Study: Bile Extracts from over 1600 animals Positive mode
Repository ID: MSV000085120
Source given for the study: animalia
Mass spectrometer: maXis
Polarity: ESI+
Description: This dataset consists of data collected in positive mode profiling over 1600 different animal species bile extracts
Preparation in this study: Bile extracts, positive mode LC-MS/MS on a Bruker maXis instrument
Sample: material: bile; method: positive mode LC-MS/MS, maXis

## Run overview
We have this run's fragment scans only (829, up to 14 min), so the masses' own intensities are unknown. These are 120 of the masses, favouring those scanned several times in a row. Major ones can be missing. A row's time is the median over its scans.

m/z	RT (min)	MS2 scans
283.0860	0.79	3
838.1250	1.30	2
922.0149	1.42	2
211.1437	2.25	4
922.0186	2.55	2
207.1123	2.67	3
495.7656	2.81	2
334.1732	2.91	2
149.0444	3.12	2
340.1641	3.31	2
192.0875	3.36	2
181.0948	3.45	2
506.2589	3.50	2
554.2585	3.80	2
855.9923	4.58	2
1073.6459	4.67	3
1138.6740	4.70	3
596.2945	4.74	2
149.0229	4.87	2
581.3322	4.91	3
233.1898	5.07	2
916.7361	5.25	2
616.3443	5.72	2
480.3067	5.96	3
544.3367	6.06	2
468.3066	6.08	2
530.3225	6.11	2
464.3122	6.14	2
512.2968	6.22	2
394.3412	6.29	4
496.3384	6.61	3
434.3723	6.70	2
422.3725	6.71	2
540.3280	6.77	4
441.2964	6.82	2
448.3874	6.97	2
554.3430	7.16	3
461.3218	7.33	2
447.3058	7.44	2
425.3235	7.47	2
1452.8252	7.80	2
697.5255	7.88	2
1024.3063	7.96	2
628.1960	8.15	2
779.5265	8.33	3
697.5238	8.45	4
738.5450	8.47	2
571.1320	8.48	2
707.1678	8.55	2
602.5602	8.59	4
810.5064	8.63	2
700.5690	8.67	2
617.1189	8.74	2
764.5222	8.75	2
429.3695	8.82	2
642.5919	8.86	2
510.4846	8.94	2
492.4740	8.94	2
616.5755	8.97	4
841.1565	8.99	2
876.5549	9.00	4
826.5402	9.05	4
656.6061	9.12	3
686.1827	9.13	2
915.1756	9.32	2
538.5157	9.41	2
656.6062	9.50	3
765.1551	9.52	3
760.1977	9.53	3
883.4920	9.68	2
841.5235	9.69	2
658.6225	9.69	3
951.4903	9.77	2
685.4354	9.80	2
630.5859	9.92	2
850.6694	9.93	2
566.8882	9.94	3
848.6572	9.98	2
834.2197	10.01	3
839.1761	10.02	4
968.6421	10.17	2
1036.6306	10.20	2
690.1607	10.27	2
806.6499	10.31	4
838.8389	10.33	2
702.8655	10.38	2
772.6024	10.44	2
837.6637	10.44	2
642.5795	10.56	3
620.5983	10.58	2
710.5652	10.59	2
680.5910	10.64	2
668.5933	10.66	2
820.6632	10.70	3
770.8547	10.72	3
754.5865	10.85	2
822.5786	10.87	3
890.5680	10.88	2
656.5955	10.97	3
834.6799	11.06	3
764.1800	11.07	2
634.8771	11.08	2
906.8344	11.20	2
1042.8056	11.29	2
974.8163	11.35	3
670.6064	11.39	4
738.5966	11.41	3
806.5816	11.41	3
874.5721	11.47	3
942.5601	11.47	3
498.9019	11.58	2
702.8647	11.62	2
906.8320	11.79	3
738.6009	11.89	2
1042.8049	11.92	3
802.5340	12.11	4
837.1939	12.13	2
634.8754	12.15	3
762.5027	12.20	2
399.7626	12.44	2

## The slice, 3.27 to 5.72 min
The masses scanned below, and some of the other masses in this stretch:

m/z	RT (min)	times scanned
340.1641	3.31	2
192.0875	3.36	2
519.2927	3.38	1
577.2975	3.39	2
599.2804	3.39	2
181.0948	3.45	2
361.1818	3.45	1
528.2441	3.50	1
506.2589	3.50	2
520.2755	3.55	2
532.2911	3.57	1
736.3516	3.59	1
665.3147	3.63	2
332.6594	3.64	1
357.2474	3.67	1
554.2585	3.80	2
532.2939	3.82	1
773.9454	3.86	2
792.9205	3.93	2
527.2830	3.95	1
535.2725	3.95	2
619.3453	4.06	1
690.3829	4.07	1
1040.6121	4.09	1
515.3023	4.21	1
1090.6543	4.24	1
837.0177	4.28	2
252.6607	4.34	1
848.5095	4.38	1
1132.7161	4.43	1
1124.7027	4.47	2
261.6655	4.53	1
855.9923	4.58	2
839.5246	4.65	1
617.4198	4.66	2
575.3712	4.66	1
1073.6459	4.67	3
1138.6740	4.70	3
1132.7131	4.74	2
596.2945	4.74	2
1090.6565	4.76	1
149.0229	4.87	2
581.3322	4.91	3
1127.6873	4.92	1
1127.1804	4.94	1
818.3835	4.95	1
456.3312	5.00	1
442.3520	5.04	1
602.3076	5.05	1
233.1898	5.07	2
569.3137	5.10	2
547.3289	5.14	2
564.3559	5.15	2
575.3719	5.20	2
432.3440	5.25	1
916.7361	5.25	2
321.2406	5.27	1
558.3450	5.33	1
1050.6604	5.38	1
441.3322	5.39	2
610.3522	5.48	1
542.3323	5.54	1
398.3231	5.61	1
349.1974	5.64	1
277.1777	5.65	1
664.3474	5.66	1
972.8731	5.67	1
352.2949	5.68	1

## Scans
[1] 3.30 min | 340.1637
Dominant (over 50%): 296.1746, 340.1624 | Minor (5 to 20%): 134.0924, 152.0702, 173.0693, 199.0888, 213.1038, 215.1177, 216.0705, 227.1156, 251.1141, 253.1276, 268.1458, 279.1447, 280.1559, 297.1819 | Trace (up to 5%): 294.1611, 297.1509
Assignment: Ion C19H22N3O3+, likely [M+H]+ of C19H21N3O3; structure open.
Fragment ions:
  134.0924 C4H12N3O2+
  152.0702 C8H10NO2+ (C11H12N2O lost)
  173.0693 C10H9N2O+ (C9H13NO2 lost)
  215.1177 C13H15N2O+ (C6H7NO2 lost)
  227.1156 C14H15N2O+ (C5H7NO2 lost)
  268.1458 C18H20O2+•
  294.1611 C18H20N3O+ (CH2O2 lost)
  296.1746 C18H22N3O+ (CO2 lost)
  340.1624 precursor
Chance of each structure for C19H21N3O3 [M+H]+:
  9% Cc1cc(C)cc(-c2cncc(C=O)c2N2CCC(NC(=O)O)C2)c1
  9% CCN1C=CN(c2ccc3c(=O)c(C(=O)O)cn(C4CC4)c3c2)CC1 (in silico)
  82% something else

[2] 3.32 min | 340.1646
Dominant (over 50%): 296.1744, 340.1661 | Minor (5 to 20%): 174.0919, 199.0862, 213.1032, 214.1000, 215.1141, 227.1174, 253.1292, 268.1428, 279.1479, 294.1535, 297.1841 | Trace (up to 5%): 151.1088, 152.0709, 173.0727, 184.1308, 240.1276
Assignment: Ion C19H22N3O3+, likely [M+H]+ of C19H21N3O3; structure open. This scan alone may not settle the call.
Fragment ions:
  152.0709 C8H10NO2+ (C11H12N2O lost)
  199.0862 C12H11N2O+ (C7H11NO2 lost)
  227.1174 C14H15N2O+ (C5H7NO2 lost)
  268.1428 C16H18N3O+ (C3H4O2 lost)
  279.1479 C18H19N2O+ (CH3NO2 lost)
  296.1744 C18H22N3O+ (CO2 lost)
  340.1661 precursor
Chance of each structure for C19H21N3O3 [M+H]+:
  7% Cc1cc(C)cc(-c2cncc(C=O)c2N2CCC(NC(=O)O)C2)c1
  7% CCN1C=CN(c2ccc3c(=O)c(C(=O)O)cn(C4CC4)c3c2)CC1 (in silico)
  86% something else

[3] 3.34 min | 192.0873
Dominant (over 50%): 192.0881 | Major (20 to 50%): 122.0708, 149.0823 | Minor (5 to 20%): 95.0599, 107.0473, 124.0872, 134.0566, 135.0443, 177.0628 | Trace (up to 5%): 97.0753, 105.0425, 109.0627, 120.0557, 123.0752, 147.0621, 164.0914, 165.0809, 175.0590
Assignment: Best ion formula, uncertain: C8H10N5O+. This spectrum alone may not be enough to confirm it.
Fragment ions:
  95.0599 C5H7N2+ (C3H3N3O lost)
  97.0753 C5H9N2+ (C3HN3O lost)
  107.0473 C5H5N3+•
  120.0557 C6H6N3+ (C2H4N2O lost)
  122.0708 C6H8N3+ (C2H2N2O lost)
  124.0872 C6H10N3+ (C2N2O lost)
  149.0823 C7H9N4+ (HNCO lost)
  164.0914 C7H10N5+ (CO lost)
  177.0628 C7H7N5O+•
  192.0881 precursor
Chance of each structure for C8H9N5O [M+H]+:
  13% 2-amino-6,7-dimethyl-4-hydroxypteridine, Cc1nc2nc(N)[nH]c(=O)c2nc1C
  4% 4-imino-6,7-dimethyl-4aH-pteridin-2-one, CC1=NC2=NC(=O)NC(=N)C2N=C1C
  83% something else

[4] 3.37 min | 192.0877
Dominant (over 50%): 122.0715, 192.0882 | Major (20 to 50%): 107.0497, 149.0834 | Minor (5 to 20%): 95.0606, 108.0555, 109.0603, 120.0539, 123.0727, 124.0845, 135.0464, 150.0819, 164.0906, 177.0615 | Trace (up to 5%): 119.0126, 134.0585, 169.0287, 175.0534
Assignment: Best ion formula, uncertain: C8H10N5O+. This spectrum alone may not be enough to confirm it.
Fragment ions:
  95.0606 C5H7N2+ (C3H3N3O lost)
  120.0539 C6H6N3+ (C2H4N2O lost)
  122.0715 C6H8N3+ (C2H2N2O lost)
  192.0882 precursor
Chance of each structure for C8H9N5O [M+H]+:
  13% 2-amino-6,7-dimethyl-4-hydroxypteridine, Cc1nc2nc(N)[nH]c(=O)c2nc1C
  4% 4-imino-6,7-dimethyl-4aH-pteridin-2-one, CC1=NC2=NC(=O)NC(=N)C2N=C1C
  83% something else

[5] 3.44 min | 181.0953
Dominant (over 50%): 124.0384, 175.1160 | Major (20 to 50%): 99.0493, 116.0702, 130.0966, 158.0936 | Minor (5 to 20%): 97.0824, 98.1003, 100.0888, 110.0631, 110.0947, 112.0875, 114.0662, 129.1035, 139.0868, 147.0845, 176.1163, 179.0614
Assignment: Low-mass fragments fit 139.0868 C7H11N2O+, 116.0702 C5H10NO2+. Formula: undetermined. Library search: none.

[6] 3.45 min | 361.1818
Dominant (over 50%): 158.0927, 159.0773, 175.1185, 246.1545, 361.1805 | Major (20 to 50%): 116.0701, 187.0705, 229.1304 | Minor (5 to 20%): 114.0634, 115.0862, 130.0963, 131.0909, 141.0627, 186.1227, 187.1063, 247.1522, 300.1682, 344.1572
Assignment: Low-mass fragments fit 116.0701 C5H10NO2+, 115.0862 C5H11N2O+. Ranked ion formulas (unconfirmed): C13H25N6O6+, score 0.14. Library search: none.

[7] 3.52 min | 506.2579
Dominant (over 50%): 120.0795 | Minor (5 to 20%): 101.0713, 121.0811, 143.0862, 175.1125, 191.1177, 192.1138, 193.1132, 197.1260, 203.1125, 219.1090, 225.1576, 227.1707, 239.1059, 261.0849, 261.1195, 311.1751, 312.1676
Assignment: Low-mass fragments fit 101.0713 C4H9N2O+. Formula: undetermined. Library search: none.

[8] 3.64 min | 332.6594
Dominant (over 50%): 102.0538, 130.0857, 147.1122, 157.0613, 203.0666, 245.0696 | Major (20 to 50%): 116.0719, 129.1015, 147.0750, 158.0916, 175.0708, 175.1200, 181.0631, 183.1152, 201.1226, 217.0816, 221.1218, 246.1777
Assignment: Low-mass fragments fit 102.0538 C4H8NO2+. Formula: undetermined. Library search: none.

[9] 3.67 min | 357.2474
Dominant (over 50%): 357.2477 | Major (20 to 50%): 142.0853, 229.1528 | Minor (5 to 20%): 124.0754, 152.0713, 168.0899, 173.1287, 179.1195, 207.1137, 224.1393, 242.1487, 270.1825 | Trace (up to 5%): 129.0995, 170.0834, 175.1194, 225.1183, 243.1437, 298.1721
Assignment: Formula: undetermined. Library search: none.

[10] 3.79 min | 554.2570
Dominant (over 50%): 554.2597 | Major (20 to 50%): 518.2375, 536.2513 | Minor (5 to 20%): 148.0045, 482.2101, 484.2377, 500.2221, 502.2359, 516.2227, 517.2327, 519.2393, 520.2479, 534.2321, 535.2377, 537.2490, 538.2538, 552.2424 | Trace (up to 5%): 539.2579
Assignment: Best ion formula, uncertain: C27H40NO11+.

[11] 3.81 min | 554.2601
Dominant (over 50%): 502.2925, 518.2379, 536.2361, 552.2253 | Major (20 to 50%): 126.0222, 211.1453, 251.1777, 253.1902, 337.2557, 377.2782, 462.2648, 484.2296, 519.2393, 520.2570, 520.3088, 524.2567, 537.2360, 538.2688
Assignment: Mass differences fit NH3 to 537.2360, 2 H2O to 518.2379. Formula: undetermined. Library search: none.

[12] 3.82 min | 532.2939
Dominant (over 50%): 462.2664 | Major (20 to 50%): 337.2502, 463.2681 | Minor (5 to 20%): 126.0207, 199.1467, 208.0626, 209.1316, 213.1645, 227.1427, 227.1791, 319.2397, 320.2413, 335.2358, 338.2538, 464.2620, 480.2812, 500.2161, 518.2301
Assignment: Ion C26H46NO8S+, likely [M+H]+ of C26H45NO8S; structure open.

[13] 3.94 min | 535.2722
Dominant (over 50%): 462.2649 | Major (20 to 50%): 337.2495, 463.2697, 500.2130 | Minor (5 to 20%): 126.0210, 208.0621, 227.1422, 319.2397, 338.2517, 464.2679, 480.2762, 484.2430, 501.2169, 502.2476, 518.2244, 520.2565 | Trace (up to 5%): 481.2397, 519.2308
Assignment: Best ion formula, uncertain: C27H44NaO7S+. Another ion of the same compound would help confirm this.

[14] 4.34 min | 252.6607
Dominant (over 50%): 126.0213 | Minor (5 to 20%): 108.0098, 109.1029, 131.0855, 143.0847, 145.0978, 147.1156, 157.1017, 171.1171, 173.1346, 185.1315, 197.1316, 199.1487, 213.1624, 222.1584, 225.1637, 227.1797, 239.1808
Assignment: Formula: undetermined. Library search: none.

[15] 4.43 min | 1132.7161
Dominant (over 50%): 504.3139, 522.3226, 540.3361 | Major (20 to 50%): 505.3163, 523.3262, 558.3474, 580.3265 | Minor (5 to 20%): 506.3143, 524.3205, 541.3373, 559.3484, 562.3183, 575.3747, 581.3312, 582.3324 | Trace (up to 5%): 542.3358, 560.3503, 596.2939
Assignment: Composition C58H106N3O14S2+; not identified further. Another ion of the same compound would help confirm this. Some main peaks are unassigned, so the spectrum may be mixed.

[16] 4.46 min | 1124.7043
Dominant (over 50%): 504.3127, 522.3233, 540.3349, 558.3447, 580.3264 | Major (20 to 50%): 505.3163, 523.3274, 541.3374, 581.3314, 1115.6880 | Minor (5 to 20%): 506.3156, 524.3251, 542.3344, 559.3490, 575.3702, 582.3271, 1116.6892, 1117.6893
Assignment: Best ion formula, uncertain: C52H108N3O18P2+. Another ion of the same compound would help confirm this. Some main peaks are unassigned, so the spectrum may be mixed.

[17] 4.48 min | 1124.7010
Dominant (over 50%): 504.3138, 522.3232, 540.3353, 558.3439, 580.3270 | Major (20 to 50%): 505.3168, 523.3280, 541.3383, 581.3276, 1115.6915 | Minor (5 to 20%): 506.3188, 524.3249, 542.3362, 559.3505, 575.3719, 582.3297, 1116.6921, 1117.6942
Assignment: Best ion formula, uncertain: C52H108N3O18P2+. Another ion of the same compound would help confirm this. Some main peaks are unassigned, so the spectrum may be mixed.

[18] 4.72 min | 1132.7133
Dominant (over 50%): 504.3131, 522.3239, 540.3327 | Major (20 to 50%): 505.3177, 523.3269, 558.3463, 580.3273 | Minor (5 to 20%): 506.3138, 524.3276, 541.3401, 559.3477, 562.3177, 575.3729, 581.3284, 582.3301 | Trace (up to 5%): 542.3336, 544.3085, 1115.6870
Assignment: Composition C58H106N3O14S2+; not identified further. Another ion of the same compound would help confirm this. Some main peaks are unassigned, so the spectrum may be mixed.

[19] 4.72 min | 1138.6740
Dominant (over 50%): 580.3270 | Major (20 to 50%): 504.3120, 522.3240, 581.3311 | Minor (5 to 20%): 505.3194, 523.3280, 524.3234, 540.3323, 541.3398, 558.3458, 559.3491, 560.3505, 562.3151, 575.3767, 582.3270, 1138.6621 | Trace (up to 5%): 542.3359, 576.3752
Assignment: Best ion formula, uncertain: C58H102N2NaO14S2+. The selected precursor is its M+1 isotope peak.

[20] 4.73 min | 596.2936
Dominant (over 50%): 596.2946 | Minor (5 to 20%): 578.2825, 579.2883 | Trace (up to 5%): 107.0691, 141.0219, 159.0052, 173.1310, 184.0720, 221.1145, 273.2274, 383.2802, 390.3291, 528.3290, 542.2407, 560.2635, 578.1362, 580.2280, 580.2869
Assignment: Mass differences fit H2O to 578.2825. Low-mass fragments fit 107.0691 C4H11O3+. Formula: undetermined. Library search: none.

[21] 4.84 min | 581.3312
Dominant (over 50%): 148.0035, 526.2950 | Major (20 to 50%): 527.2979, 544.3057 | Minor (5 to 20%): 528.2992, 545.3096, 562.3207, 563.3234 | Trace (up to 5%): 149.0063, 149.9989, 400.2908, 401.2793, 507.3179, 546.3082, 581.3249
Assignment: Ion C29H51NNaO7S+, likely [M+Na]+ of C29H51NO7S; structure open. The selected precursor is its M+1 isotope peak.

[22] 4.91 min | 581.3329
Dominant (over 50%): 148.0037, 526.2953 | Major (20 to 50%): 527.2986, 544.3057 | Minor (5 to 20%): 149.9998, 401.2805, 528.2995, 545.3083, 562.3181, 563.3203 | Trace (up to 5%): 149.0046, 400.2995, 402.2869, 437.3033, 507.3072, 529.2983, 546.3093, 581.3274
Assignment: Best ion formula, uncertain: C29H51NNaO7S+. The selected precursor is its M+1 isotope peak.

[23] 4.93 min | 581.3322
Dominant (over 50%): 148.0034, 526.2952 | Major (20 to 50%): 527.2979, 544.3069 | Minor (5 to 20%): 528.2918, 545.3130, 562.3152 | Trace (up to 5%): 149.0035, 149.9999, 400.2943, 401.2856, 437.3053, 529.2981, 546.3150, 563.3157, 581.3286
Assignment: Best ion formula, uncertain: C29H51NNaO7S+. The selected precursor is its M+1 isotope peak.

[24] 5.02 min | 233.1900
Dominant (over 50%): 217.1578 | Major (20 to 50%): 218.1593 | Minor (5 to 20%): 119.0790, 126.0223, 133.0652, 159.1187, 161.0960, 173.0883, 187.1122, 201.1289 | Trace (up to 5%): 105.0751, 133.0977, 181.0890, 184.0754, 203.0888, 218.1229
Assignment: Ranked ion formulas (unconfirmed): C16H25O+, score 0.35. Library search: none.

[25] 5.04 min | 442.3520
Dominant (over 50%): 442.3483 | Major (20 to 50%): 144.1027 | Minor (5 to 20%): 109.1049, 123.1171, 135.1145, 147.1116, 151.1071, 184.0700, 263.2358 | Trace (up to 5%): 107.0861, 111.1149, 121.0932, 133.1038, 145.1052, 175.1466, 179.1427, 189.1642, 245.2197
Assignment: Low-mass fragments fit 147.1116 C6H15N2O2+, 123.1171 C9H15+, 107.0861 C8H11+. Formula: undetermined. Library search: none.

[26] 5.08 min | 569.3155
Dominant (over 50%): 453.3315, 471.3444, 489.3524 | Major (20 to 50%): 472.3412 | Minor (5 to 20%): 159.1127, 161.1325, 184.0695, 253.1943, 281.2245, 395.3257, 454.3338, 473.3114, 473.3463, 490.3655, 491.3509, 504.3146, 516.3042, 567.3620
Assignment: Mass differences fit HPO3 to 489.3524. Low-mass fragments fit 161.1325 C12H17+. Formula: undetermined. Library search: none.

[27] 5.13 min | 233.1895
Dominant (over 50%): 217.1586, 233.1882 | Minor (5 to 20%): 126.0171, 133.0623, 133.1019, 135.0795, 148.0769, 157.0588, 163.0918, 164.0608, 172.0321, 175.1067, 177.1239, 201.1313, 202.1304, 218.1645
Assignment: Best ion formula, uncertain: C16H25O+. This spectrum alone may not be enough to confirm it.
Fragment ions:
  133.1019 C10H13+ (C6H12O lost)
  135.0795 C9H11O+ (C7H14 lost)
  217.1586 C15H21O+ (CH4 lost)
  233.1882 precursor

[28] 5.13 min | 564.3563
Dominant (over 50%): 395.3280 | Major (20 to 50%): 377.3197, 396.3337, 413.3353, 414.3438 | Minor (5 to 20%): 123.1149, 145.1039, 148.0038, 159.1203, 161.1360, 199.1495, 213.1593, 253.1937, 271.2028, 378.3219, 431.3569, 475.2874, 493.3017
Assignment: Ion C28H54NO8S+, likely [M+NH4]+ of C28H50O8S; structure open.

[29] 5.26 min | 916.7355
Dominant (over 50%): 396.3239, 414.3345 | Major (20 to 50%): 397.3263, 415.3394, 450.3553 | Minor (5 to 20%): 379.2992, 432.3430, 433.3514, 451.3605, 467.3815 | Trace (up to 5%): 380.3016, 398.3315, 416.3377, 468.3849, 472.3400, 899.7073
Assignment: Ion C54H98N3O8+, likely [2M+NH4]+ of C27H47NO4; structure open. Another ion of the same compound would help confirm this.
Fragment ions:
  379.2992 C27H39O+
  396.3239 C27H42NO+
  414.3345 C27H44NO2+
  433.3514 C24H49O6+
  467.3815 C27H51N2O4+

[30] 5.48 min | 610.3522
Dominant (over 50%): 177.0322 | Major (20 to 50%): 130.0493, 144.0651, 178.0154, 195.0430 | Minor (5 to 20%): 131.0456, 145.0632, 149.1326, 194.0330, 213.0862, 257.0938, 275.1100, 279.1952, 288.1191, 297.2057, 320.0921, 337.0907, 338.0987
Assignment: Low-mass fragments fit 149.1326 C11H17+, 144.0651 C6H10NO3+, 130.0493 C5H8NO3+. Formula: undetermined. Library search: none.

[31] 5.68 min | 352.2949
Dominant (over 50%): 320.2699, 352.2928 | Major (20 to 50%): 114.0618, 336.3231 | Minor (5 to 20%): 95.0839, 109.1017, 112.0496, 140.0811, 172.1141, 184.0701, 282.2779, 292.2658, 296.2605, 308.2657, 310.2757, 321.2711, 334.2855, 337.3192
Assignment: Mass differences fit H2O to 334.2855, CH4O to 320.2699. Low-mass fragments fit 109.1017 C8H13+. Formula: undetermined. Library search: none.

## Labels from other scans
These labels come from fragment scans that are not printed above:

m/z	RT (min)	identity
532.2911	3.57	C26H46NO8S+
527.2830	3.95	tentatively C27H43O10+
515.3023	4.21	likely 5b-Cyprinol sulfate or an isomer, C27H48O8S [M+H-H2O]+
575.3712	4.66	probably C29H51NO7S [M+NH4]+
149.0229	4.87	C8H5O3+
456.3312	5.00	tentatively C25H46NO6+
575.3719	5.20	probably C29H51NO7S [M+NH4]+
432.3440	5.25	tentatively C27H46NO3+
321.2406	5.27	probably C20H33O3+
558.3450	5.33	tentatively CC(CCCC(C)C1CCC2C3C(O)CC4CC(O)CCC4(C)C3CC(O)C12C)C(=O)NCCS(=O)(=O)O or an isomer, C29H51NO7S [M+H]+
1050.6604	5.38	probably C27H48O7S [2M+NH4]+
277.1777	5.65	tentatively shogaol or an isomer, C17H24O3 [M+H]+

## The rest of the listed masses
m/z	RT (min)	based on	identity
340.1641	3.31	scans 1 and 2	probably C19H21N3O3 [M+H]+
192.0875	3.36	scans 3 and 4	tentatively C8H10N5O+
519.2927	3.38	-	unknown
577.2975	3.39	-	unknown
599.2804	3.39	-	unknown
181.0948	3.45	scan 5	unknown
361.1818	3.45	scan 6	unknown
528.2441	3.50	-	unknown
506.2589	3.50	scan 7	unknown
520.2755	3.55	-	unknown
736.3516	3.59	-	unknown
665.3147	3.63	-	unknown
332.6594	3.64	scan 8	unknown
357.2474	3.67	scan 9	unknown
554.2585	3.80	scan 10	tentatively C27H40NO11+
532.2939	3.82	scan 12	probably C26H45NO8S [M+H]+
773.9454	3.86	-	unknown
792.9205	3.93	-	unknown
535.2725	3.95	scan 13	tentatively C27H44NaO7S+
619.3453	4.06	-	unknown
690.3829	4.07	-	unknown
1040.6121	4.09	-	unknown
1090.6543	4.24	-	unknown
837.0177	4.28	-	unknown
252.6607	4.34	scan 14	unknown
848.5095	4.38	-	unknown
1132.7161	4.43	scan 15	probably C58H106N3O14S2+ (the spectrum may be mixed)
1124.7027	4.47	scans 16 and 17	tentatively C52H108N3O18P2+ (the spectrum may be mixed)
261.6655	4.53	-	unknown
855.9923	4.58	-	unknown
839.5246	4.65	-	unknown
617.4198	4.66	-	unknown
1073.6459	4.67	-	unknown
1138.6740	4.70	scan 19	perhaps an isotope peak of C58H102N2NaO14S2+
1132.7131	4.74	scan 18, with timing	probably [2M+NH4]+ of the molecule that gives 575.3712 (C29H51NO7S)
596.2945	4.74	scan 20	unknown
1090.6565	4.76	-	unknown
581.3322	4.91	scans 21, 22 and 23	perhaps an isotope peak of C29H51NNaO7S+
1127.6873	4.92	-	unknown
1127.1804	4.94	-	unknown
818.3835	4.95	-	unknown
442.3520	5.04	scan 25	unknown
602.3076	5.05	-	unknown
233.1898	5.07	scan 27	tentatively C16H25O+
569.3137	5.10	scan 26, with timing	probably [M+Na]+ of the molecule that gives 564.3559 (C28H50O8S)
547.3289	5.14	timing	probably [M+H]+ of the molecule that gives 564.3559 (C28H50O8S)
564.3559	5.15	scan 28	probably C28H50O8S [M+NH4]+
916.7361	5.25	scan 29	probably C27H47NO4 [2M+NH4]+
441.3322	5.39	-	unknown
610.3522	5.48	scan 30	unknown
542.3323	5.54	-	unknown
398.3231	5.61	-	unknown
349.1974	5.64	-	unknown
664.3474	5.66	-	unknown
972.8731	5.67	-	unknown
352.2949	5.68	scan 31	unknown

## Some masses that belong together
- At 4.66 min, 2 masses probably come from one molecule, C29H51NO7S: 575.3712 [M+NH4]+ and 1132.7131 [2M+NH4]+.
- At 5.15 min, 3 masses probably come from one molecule, C28H50O8S: 564.3559 [M+NH4]+, 547.3289 [M+H]+ and 569.3137 [M+Na]+.